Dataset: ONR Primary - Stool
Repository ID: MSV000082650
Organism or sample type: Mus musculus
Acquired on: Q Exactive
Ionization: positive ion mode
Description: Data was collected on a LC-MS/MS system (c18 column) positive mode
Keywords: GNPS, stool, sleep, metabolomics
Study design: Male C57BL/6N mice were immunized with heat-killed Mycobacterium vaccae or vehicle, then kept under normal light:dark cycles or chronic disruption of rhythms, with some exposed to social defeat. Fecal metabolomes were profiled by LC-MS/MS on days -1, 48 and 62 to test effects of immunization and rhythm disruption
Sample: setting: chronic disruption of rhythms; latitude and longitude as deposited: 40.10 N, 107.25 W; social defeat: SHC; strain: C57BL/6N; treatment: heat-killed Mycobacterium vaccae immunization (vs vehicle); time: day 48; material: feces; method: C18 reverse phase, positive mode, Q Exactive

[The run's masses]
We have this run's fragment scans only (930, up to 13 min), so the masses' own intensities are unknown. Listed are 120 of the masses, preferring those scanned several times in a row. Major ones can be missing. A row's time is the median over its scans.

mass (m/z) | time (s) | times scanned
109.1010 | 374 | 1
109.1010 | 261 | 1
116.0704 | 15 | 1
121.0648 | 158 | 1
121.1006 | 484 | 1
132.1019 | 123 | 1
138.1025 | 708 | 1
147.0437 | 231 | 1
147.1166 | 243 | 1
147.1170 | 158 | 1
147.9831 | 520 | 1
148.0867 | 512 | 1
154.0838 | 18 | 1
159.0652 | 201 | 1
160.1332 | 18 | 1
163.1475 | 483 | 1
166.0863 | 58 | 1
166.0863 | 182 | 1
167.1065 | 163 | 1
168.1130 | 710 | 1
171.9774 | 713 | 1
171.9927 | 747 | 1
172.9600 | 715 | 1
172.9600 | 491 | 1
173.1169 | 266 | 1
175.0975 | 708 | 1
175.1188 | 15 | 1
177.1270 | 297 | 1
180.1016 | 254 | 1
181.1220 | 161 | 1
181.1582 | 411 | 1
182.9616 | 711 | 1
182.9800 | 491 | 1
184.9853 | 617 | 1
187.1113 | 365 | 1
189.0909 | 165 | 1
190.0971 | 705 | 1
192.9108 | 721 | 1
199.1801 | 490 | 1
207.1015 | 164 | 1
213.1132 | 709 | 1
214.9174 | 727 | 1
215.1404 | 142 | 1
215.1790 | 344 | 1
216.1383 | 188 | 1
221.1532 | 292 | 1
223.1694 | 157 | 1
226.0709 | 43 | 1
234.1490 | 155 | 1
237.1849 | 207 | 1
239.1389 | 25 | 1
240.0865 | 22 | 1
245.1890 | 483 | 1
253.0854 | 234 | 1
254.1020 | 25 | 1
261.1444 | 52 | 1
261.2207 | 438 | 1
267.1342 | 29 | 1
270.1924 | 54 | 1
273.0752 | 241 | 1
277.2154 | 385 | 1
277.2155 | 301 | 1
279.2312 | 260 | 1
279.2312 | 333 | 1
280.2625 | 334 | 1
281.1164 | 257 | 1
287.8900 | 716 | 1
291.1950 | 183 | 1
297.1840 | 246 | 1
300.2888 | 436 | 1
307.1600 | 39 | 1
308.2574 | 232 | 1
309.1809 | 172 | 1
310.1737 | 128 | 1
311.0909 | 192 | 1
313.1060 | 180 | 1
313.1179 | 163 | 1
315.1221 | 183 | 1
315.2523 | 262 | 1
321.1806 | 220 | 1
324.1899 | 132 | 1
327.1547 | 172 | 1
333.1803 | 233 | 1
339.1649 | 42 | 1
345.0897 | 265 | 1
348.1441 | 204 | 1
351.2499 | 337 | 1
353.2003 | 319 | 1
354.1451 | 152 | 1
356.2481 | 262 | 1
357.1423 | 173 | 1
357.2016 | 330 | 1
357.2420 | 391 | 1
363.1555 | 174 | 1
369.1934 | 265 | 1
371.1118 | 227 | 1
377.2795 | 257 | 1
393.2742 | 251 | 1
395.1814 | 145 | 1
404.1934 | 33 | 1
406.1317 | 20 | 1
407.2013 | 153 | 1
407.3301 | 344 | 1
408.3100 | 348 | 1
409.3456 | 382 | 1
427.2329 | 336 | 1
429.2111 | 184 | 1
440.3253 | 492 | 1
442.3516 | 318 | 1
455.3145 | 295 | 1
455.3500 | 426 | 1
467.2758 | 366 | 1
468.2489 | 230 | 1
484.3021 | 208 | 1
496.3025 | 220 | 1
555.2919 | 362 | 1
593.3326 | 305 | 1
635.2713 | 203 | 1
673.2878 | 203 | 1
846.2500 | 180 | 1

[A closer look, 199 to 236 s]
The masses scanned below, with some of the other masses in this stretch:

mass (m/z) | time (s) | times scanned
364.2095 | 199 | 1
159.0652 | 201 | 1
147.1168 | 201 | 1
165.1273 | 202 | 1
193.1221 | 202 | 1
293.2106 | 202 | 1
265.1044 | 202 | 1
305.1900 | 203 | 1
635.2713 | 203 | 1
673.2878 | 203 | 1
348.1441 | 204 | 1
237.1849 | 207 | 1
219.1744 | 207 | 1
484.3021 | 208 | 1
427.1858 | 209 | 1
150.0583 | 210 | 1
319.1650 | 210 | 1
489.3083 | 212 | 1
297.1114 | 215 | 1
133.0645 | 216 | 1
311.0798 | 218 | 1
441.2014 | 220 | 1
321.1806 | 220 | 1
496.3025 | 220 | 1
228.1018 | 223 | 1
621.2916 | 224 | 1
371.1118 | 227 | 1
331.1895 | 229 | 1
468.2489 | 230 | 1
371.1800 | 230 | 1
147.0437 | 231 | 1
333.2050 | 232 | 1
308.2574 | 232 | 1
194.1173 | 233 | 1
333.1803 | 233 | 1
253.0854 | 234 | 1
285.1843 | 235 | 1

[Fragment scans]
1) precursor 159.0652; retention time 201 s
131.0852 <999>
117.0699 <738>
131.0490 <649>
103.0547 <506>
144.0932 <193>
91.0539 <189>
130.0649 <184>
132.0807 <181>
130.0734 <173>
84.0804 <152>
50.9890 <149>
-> By mass alone: 91.0539 C7H7+. No formula scored well. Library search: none.

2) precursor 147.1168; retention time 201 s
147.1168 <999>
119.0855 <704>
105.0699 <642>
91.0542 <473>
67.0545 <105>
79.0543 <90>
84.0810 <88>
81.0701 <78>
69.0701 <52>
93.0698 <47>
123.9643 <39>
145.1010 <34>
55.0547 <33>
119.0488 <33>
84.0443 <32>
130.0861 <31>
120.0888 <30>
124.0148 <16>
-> Neutral losses: C2H4 to 119.0855, C3H6 to 105.0699, C4H8 to 91.0542, C5H8 to 79.0543. By mass alone: 119.0855 C9H11+, 105.0699 C8H9+, 93.0698 C7H9+, 91.0542 C7H7+, 81.0701 C6H9+, 79.0543 C6H7+, 69.0701 C5H9+, 67.0545 C5H7+. No formula scored well. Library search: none.

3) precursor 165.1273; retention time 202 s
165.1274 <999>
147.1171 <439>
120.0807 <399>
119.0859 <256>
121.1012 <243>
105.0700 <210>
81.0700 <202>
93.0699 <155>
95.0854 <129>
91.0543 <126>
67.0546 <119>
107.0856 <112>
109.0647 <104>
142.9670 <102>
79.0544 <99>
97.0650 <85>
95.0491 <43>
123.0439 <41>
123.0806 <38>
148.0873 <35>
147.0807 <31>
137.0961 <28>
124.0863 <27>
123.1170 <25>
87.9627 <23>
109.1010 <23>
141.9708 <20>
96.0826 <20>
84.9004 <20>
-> Neutral losses: H2O to 147.1171, C2H6O to 119.0859, C4H8 to 109.0647, C5H8 to 97.0650. By mass alone: 147.1171 C11H15+, 137.0961 C9H13O+, 124.0863 C6H10N3+, 123.1170 C9H15+, 123.0806 C8H11O+, 121.1012 C9H13+, 120.0807 C8H10N+, 119.0859 C9H11+, 109.1010 C8H13+, 109.0647 C7H9O+, 107.0856 C8H11+, 105.0700 C8H9+, 97.0650 C6H9O+, 95.0854 C7H11+, 95.0491 C6H7O+, 93.0699 C7H9+, 91.0543 C7H7+, 81.0700 C6H9+, 79.0544 C6H7+, 67.0546 C5H7+. No formula scored well. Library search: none.

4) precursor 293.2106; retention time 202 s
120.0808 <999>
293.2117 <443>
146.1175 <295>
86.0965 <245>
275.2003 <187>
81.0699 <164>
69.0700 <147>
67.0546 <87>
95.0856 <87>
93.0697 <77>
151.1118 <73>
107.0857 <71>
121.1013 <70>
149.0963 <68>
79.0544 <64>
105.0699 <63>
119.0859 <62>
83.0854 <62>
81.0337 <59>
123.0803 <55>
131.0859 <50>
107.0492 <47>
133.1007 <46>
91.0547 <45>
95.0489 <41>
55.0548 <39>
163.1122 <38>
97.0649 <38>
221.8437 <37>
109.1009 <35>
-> Neutral losses: H2O to 275.2003. By mass alone: 151.1118 C10H15O+, 149.0963 C10H13O+, 123.0803 C8H11O+, 121.1013 C9H13+, 119.0859 C9H11+, 107.0857 C8H11+, 105.0699 C8H9+, 95.0856 C7H11+, 93.0697 C7H9+, 86.0965 C5H12N+, 83.0854 C6H11+, 81.0699 C6H9+, 81.0337 C5H5O+, 79.0544 C6H7+, 69.0700 C5H9+, 67.0546 C5H7+. No formula scored well. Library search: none.

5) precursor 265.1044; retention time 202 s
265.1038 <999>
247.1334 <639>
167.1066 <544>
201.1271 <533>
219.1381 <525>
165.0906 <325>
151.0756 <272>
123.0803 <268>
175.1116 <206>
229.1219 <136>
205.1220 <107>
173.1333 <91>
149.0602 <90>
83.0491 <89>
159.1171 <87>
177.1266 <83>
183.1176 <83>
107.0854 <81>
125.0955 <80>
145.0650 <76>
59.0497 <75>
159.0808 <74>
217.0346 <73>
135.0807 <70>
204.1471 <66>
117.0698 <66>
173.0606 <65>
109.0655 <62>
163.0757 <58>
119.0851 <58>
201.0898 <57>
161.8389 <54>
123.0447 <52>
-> Best ion formula, uncertain: C12H18NaO5+. This scan alone may not settle the call. (p = 0.68).
Peaks:
59.0497 C3H7O+
83.0491 C5H7O+
107.0854 C8H11+
109.0655 C7H9O+
117.0698 C9H9+
119.0851 C9H11+
123.0447 C7H7O2+
123.0803 C8H11O+
125.0955 C8H13O+
135.0807 C9H11O+
145.0650 C10H9O+
149.0602 C9H9O2+
151.0756 C9H11O2+
159.0808 C11H11O+
163.0757 C10H11O2+
165.0906 C10H13O2+
167.1066 C10H15O2+ loss of C2H3NaO3
173.0606 C11H9O2+
265.1038 C12H18NaO5+ precursor

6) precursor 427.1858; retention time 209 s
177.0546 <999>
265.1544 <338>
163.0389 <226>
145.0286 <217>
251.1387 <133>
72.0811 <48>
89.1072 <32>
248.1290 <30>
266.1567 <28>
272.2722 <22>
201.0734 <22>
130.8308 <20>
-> C23H27N2O6+; most likely C23H26N2O6 as [M+H]+. No structure assigned. (p = 1.00). Likely class: Phenols.
Peaks:
72.0811 C4H10N+
145.0286 C9H5O2+
163.0389 C9H7O3+
177.0546 C10H9O3+
251.1387 C13H19N2O3+
265.1544 C14H21N2O3+
Candidates for C23H26N2O6 [M+H]+, with the chance of each:
0.20 COc1cc(C=CC(=O)NCCCCNC(=O)C=Cc2ccc(O)c(O)c2)ccc1O (in silico)
0.80 not listed

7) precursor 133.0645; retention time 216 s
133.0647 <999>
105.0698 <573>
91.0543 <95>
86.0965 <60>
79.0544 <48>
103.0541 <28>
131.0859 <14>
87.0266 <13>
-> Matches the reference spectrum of cinnamaldehyde. Formula C9H8O, ion [M+H]+, structure O=CC=Cc1ccccc1. Belongs to Cinnamaldehydes.
Peaks:
79.0544 C6H7+ loss of C3H2O
91.0543 C7H7+ loss of C2H2O
103.0541 C8H7+ loss of CH2O
105.0698 C8H9+ loss of CO
133.0647 C9H9O+ precursor

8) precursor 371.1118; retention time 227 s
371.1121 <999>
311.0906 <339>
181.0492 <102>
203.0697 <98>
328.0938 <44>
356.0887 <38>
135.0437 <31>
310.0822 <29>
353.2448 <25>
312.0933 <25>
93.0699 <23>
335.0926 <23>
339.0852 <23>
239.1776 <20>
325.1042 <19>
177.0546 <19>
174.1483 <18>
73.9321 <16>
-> Ion formula C20H19O7+; adduct and structure open. (p = 0.99).
Peaks:
93.0699 C7H9+
135.0437 C8H7O2+
177.0546 C10H9O3+
181.0492 C9H9O4+
203.0697 C12H11O3+
311.0906 C18H15O5+ loss of C2H4O2
328.0938 C18H16O6+•
335.0926 C20H15O5+ loss of 2 H2O
339.0852 C19H15O6+ loss of CH4O
356.0887 C19H16O7+•
371.1121 C20H19O7+ precursor

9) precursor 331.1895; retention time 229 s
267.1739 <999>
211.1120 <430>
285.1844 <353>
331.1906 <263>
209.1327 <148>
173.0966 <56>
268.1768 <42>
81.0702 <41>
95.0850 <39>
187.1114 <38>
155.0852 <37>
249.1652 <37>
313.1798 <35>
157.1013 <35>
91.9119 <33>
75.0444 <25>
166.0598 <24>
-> Tentatively 15-Hydroxy-7-oxodehydroabietic acid, CC(C)(O)c1ccc2c(c1)C(=O)CC1C(C)(C(=O)O)CCCC21C or a related isomer (C20H26O4, [M+H]+). (p = 0.65). Likely class: Prenol lipids.
Peaks:
81.0702 C6H9+
173.0966 C12H13O+
209.1327 C16H17+
211.1120 C15H15O+
267.1739 C19H23O+ loss of CH2O2 + H2O
285.1844 C19H25O2+ loss of CH2O2
331.1906 C20H27O4+ precursor
Candidates for C20H26O4 [M+H]+, with the chance of each:
0.24 15-Hydroxy-7-oxodehydroabietic acid, CC(C)(O)c1ccc2c(c1)C(=O)CC1C(C)(C(=O)O)CCCC21C
0.12 C=C(CO)c1ccc2c(c1)C(O)CC1C(C)(C(=O)O)CCCC21C
0.64 not listed

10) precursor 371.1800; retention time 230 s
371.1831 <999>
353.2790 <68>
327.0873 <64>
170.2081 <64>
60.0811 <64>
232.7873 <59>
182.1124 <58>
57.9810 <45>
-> Best ion formula, uncertain: C20H28NaO5+. This scan alone may not settle the call.

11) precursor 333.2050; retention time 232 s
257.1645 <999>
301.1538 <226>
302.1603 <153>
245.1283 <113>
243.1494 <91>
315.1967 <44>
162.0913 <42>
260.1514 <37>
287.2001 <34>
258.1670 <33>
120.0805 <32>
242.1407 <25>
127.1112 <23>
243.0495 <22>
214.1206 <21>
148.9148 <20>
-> Ion formula C20H29O4+; adduct and structure open. This scan alone may not settle the call. Much of the strong signal is not assigned to this ion.

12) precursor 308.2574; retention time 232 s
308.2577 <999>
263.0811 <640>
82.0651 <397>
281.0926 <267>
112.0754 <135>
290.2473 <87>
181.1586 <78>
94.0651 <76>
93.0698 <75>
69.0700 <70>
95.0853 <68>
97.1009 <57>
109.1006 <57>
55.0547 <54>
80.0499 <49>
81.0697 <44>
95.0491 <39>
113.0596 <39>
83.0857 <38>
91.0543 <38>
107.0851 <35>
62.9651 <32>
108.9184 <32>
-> Ion formula C19H34NO2+; adduct and structure open. This scan alone may not settle the call. (p = 0.93).
Peaks:
55.0547 C4H7+
69.0700 C5H9+
80.0499 C5H6N+
81.0697 C6H9+
82.0651 C5H8N+
83.0857 C6H11+
91.0543 C7H7+
93.0698 C7H9+
94.0651 C6H8N+
95.0491 C6H7O+
95.0853 C7H11+
97.1009 C7H13+
107.0851 C8H11+
109.1006 C8H13+
112.0754 C6H10NO+
113.0596 C6H9O2+
181.1586 C12H21O+
290.2473 C19H32NO+ loss of H2O
308.2577 C19H34NO2+ precursor
Candidates for C19H33NO2 [M+H]+, with the chance of each:
0.13 CCC=C(C)C(O)CC(C)C=C1CN2CCCC2C(C)(O)C1
0.07 3-methyl-4-tridecyl-1H-pyrrole-2-carboxylic acid, CCCCCCCCCCCCCc1c[nH]c(C(=O)O)c1C
0.06 COC(C(C)C(C)C(O)C1=CCC(C)C=C1)C1CCCN1C
0.74 not listed

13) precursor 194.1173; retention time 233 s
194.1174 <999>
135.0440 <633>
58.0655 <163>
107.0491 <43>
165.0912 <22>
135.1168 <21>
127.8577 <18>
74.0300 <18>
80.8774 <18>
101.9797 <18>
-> Tentatively (4-carboxyphenyl)methyl-trimethylazanium, C[N+](C)(C)Cc1ccc(C(=O)O)cc1 (C11H16NO2, [M]+). (p = 0.57).
Peaks:
58.0655 C3H8N+
107.0491 C7H7O+ loss of C4H9NO
135.0440 C8H7O2+ loss of C3H9N
194.1174 C11H16NO2+ precursor
Candidates for C11H16NO2 [M]+, with the chance of each:
0.57 (4-carboxyphenyl)methyl-trimethylazanium, C[N+](C)(C)Cc1ccc(C(=O)O)cc1
0.06 (3-carboxyphenyl)methyl-trimethylazanium, C[N+](C)(C)Cc1cccc(C(=O)O)c1
0.37 not listed

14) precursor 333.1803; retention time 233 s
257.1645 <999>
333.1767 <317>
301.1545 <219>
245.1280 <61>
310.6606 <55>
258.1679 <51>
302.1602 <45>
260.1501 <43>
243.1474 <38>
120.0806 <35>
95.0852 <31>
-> Best ion formula, uncertain: C18H25N2O4+. (p = 0.77).
Peaks:
245.1280 C14H17N2O2+ loss of C4H8O2
257.1645 C16H21N2O+ loss of C2H4O3
301.1545 C17H21N2O3+ loss of CH4O
333.1767 C18H25N2O4+ precursor

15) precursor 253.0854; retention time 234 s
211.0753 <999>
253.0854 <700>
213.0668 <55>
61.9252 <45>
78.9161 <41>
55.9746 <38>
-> Ion formula C16H13O3+; adduct and structure open. (p = 0.91).
Peaks:
211.0753 C14H11O2+ loss of C2H2O
253.0854 C16H13O3+ precursor
Candidates, with the chance of each:
0.11 (9-oxo-10H-anthracen-2-yl) acetate, CC(=O)Oc1ccc2c(c1)C(=O)c1ccccc1C2 as [M+H]+
0.04 (4-acetyloxy-3-phenylphenyl) acetate, CC(=O)Oc1ccc(OC(C)=O)c(-c2ccccc2)c1 as [M+H-H2O]+
0.04 1-(7-acetyldibenzofuran-3-yl)ethanone, CC(=O)c1ccc2c(c1)oc1cc(C(C)=O)ccc12 as [M+H]+
0.81 not listed

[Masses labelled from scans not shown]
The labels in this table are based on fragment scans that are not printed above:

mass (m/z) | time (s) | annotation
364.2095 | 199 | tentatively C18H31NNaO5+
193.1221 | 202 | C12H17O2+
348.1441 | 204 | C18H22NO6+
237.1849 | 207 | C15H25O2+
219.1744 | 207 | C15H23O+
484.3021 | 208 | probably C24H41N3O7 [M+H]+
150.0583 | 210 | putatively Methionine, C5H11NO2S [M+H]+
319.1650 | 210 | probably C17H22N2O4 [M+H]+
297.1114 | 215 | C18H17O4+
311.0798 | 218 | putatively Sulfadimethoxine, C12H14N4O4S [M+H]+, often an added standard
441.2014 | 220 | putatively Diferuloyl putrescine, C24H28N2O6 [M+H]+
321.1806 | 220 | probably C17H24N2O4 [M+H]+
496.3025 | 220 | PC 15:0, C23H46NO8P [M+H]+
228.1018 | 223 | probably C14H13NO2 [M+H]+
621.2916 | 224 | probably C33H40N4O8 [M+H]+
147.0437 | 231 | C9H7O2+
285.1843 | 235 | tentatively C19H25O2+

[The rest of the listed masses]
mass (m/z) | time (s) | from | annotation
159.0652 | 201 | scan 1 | unknown
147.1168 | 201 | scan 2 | unknown
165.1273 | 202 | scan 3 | unknown
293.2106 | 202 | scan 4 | unknown
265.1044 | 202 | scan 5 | tentatively C12H18NaO5+
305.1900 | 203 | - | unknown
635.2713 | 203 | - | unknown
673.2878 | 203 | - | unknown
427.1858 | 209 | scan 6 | probably C23H26N2O6 [M+H]+
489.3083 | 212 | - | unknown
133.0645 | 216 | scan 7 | putatively cinnamaldehyde, C9H8O [M+H]+
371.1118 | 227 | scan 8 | C20H19O7+
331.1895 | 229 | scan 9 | tentatively 15-Hydroxy-7-oxodehydroabietic acid or an isomer, C20H26O4 [M+H]+
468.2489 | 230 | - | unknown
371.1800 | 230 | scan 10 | tentatively C20H28NaO5+
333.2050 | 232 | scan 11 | probably C20H29O4+ (the spectrum may be mixed)
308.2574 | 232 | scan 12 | probably C19H34NO2+
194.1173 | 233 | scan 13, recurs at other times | tentatively (4-carboxyphenyl)methyl-trimethylazanium, C11H16NO2 [M]+, usually a lab contaminant (perhaps background, or a peak's tail)
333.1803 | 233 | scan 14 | tentatively C18H25N2O4+
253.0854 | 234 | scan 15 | C16H13O3+